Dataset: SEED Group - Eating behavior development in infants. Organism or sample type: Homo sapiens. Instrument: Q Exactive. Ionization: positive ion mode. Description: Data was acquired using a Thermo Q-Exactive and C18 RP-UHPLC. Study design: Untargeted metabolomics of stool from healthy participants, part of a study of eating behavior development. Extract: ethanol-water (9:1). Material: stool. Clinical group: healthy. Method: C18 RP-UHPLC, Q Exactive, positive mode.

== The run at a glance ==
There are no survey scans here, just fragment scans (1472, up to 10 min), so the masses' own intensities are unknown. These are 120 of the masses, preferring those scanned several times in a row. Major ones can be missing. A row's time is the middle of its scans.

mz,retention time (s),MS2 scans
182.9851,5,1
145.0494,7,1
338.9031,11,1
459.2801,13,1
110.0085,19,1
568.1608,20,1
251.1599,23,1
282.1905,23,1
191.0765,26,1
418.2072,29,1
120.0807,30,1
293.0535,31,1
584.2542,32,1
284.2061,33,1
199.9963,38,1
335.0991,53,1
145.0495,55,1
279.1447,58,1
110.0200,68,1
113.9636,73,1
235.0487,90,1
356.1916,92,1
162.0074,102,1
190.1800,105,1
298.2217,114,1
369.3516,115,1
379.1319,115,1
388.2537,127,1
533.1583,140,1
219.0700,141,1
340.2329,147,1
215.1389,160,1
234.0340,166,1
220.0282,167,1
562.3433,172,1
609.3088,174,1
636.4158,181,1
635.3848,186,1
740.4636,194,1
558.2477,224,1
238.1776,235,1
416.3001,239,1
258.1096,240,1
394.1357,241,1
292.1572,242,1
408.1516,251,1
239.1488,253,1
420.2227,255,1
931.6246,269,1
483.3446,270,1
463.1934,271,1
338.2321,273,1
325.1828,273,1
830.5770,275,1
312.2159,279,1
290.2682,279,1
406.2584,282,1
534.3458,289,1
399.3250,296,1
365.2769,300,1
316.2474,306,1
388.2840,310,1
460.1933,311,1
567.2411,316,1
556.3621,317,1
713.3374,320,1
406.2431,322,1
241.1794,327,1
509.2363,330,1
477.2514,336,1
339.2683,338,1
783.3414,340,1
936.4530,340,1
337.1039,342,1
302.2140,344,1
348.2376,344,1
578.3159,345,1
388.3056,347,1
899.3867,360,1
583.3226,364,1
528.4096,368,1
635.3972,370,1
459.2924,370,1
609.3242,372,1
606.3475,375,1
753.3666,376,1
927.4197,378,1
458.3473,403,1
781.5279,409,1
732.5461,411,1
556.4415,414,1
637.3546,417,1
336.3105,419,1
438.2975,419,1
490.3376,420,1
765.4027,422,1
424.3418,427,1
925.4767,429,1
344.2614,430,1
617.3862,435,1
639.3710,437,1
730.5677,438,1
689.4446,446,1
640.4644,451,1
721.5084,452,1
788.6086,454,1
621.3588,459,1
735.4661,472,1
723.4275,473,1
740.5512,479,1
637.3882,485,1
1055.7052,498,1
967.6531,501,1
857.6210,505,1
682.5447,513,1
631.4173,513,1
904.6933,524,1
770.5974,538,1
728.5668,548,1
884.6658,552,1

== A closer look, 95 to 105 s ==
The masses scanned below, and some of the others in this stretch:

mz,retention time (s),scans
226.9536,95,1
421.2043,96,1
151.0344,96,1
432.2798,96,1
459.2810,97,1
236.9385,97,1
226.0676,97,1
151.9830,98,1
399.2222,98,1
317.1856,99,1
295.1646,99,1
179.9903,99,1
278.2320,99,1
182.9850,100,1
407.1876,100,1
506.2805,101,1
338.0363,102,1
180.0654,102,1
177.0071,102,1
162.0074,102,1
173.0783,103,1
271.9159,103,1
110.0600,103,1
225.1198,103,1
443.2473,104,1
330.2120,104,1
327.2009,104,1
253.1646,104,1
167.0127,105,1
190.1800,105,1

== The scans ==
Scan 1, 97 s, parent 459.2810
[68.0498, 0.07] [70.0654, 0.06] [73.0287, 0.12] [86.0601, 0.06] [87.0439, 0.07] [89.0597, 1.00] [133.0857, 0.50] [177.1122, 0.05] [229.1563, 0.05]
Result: Likely decaethylene glycol, OCCOCCOCCOCCOCCOCCOCCOCCOCCOCCO (C20H42O11, [M+H]+).
Ranked candidates for C20H42O11 [M+H]+:
decaethylene glycol, OCCOCCOCCOCCOCCOCCOCCOCCOCCOCCO 90%
not listed 10%

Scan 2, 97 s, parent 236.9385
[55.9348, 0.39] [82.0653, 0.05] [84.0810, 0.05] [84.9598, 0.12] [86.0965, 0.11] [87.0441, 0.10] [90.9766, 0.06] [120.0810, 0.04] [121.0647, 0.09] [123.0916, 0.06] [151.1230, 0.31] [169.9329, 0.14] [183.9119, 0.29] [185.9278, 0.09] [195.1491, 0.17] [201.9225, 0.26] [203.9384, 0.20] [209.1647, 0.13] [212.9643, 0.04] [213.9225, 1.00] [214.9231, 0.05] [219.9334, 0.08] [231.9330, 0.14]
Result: Likely inorganic or metal-containing ion.

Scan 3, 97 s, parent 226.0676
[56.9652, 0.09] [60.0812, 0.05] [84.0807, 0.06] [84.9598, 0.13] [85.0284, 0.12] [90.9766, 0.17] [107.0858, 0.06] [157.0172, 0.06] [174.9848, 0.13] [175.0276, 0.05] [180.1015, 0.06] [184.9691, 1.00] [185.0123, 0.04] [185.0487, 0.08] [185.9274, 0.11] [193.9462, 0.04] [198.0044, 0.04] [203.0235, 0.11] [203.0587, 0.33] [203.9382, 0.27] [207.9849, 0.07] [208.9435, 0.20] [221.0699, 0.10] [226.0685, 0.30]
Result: Ion formula probably C8H13NNaO5+. Another ion of the same compound would help confirm this. Much of the strong signal is not assigned to this ion.

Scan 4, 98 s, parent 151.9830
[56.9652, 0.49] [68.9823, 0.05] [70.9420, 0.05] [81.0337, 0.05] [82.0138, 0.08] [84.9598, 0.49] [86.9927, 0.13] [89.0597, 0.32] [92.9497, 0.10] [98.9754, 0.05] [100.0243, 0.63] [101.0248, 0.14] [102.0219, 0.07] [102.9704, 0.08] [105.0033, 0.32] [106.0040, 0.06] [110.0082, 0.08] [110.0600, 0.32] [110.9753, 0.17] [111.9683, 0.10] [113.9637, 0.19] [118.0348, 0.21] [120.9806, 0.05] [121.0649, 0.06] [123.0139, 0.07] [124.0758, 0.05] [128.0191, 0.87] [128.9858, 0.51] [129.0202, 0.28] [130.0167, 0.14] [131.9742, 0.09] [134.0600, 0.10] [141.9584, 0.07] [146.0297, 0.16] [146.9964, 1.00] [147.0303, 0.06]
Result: Formula: undetermined. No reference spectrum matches.

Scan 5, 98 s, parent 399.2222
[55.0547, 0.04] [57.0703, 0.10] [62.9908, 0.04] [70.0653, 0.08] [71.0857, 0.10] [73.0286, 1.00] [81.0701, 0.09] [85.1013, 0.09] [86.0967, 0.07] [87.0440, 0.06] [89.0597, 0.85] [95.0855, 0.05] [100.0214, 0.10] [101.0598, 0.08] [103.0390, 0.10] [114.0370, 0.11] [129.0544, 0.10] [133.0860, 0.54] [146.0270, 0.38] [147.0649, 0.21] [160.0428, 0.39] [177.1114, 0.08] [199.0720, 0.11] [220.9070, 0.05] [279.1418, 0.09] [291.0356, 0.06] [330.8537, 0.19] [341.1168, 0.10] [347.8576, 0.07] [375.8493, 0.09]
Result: Ion formula probably C17H35O10+.
Ranked candidates for C17H34O10 [M+H]+:
O=C(O)CCOCCOCCOCCOCCOCCOCCOCCO 36%
not listed 64%

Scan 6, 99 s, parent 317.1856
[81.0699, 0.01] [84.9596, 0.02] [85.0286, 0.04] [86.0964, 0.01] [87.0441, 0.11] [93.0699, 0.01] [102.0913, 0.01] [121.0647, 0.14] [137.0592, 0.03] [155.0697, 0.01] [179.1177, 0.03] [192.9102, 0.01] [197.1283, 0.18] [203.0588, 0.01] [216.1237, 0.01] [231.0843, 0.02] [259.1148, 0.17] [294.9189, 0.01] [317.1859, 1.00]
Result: Ion C18H25N2O3+, likely [M+H]+ of C18H24N2O3; structure open.

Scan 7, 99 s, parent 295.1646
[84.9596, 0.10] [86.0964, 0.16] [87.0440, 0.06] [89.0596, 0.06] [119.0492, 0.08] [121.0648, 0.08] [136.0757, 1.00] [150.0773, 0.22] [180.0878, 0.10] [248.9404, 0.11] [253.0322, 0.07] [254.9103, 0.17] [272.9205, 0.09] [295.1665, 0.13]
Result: Ion C15H23N2O4+, likely [M+H]+ of C15H22N2O4; structure open. Class: Carboxylic acids and derivatives.
Ranked candidates for C15H22N2O4 [M+H]+:
H-Tyr-Leu-OH, CC(C)CC(NC(=O)C(N)Cc1ccc(O)cc1)C(=O)O 15%
H-Tyr-Ile-OH, CCC(C)C(NC(=O)C(N)Cc1ccc(O)cc1)C(=O)O 8%
CCCCC(NC(=O)C(N)Cc1ccc(O)cc1)C(=O)O 4%
not listed 73%

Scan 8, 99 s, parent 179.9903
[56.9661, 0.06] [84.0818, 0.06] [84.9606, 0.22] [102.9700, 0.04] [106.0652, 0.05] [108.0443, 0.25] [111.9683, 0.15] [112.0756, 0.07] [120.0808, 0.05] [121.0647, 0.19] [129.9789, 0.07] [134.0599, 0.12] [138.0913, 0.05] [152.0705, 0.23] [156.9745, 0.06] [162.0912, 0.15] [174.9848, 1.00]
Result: Formula: undetermined. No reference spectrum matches.

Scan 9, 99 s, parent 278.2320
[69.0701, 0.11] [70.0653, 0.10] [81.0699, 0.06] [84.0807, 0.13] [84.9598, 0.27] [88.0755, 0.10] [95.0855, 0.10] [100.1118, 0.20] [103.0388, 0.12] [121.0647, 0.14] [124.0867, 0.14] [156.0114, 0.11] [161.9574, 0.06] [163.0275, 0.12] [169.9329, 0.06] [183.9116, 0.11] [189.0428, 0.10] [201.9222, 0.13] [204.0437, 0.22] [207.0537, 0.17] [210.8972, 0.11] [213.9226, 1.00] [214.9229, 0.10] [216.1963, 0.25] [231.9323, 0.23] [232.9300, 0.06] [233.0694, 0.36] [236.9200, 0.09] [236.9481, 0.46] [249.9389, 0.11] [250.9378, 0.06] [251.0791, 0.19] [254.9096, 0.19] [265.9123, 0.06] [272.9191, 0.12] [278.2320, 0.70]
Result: By mass alone: 124.0867 C6H10N3+, 100.1118 C6H14N+, 88.0755 C4H10NO+, 70.0653 C4H8N+, 69.0701 C5H9+. Formula: undetermined. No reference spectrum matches.

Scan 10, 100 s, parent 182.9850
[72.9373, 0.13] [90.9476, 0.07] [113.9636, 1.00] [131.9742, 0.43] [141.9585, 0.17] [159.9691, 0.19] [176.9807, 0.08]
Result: Likely inorganic or metal-containing ion.

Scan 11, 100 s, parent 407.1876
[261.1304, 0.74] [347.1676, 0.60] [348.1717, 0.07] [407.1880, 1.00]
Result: Mass differences fit C2H4O2 to 347.1676, C6H10O4 to 261.1304. Ion C16H32NaO10+, likely [M+Na]+ of C16H32O10; structure open. A better scan would help confirm this.

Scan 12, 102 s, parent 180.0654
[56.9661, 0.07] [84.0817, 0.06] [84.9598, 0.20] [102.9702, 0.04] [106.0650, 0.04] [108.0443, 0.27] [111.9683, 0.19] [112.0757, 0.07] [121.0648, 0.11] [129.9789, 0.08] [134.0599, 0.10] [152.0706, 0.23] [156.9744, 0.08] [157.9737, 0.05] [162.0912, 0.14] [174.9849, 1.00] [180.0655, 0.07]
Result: Mass differences fit CO to 152.0706, CH2O2 to 134.0599. Ion formula probably C9H10NO3+. Much of the strong signal is not assigned to this ion.

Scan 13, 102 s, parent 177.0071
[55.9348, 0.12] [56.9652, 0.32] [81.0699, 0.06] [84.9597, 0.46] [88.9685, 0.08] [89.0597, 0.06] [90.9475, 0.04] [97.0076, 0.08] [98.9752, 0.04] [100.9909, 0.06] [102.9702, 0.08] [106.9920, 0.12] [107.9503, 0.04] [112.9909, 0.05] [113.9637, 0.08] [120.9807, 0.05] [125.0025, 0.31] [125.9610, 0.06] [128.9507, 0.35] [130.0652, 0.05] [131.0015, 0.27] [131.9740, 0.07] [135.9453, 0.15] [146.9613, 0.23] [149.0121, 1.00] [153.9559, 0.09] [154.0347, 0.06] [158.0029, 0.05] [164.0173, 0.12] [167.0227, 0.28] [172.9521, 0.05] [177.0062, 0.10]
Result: Likely calcium adduct ion: CaC4H9O5+.

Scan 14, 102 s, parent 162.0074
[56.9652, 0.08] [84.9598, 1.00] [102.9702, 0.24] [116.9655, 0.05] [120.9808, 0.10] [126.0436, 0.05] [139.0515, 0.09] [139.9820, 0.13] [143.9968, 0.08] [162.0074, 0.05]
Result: Likely metal adduct ion.

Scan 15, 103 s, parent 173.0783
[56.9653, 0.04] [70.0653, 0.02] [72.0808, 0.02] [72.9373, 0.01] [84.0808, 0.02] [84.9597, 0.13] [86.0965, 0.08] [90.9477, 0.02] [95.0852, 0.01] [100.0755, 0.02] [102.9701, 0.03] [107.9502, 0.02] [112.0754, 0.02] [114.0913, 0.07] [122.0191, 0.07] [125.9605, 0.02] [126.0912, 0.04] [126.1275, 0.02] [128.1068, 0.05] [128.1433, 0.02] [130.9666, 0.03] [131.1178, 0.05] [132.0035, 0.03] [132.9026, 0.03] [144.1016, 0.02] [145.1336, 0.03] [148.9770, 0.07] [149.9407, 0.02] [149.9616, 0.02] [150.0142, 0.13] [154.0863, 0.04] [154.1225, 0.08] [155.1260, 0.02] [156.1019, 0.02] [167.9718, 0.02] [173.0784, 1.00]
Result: By mass alone: 100.0755 C5H10NO+, 70.0653 C4H8N+. Formula: undetermined. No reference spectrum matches.

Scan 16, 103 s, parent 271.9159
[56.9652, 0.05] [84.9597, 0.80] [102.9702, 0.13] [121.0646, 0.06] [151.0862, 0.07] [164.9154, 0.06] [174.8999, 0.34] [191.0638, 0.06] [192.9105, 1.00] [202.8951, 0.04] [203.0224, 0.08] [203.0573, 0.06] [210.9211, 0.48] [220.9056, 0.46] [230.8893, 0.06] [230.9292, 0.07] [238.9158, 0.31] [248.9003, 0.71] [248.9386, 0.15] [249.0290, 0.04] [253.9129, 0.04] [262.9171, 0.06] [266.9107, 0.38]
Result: Likely inorganic or metal-containing ion.

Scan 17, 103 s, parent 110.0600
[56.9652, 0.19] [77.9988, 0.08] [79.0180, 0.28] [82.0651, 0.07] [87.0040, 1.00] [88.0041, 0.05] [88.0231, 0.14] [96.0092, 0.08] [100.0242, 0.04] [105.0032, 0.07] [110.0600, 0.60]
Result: Mass differences fit CH5N to 79.0180. Ion formula C6H8NO+; adduct and structure open. May be an in-source fragment. Much of the strong signal is not assigned to this ion.

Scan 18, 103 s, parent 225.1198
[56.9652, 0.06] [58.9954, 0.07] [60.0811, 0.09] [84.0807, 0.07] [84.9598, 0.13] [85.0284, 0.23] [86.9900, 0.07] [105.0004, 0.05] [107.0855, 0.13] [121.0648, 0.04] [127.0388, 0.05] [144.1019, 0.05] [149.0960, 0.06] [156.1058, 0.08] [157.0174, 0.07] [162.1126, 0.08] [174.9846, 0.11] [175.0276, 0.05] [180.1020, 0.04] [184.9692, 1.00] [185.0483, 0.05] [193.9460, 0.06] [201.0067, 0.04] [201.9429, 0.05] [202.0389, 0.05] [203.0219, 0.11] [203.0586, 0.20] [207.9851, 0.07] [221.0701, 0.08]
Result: By mass alone: 162.1126 C7H16NO3+, 149.0960 C10H13O+, 85.0284 C4H5O2+, 84.0807 C5H10N+, 60.0811 C3H10N+. Formula: undetermined. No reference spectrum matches.

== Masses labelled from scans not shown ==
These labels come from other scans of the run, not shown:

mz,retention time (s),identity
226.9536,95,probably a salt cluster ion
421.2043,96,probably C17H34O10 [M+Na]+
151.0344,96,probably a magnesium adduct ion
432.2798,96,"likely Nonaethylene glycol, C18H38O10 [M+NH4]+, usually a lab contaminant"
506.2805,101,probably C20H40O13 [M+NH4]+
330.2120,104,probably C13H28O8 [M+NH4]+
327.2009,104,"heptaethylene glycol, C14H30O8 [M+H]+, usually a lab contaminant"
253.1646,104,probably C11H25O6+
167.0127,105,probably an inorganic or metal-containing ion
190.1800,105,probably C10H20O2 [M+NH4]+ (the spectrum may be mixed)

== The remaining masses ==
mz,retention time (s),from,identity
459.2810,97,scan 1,"likely decaethylene glycol, C20H42O11 [M+H]+, usually a lab contaminant"
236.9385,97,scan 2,probably an inorganic or metal-containing ion
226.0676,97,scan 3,tentatively C8H13NNaO5+ (the spectrum may be mixed)
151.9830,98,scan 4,unknown
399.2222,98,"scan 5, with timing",probably [M+H]+ of the molecule that gives 421.2043 (C17H34O10)
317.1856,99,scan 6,probably C18H24N2O3 [M+H]+
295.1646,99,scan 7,probably C15H22N2O4 [M+H]+
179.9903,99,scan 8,unknown
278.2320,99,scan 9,unknown
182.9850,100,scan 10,probably an inorganic or metal-containing ion
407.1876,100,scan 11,probably C16H32O10 [M+Na]+
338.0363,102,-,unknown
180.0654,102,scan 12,tentatively C9H10NO3+ (the spectrum may be mixed)
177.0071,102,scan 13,probably a calcium adduct ion
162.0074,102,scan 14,probably a metal adduct ion
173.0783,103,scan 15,unknown
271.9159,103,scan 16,probably an inorganic or metal-containing ion
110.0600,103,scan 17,probably C6H8NO+ (the spectrum may be mixed)
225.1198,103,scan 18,unknown
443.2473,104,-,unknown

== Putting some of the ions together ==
- At 96 s, 2 masses probably come from one molecule, C17H34O10: 421.2043 [M+Na]+ and 399.2222 [M+H]+.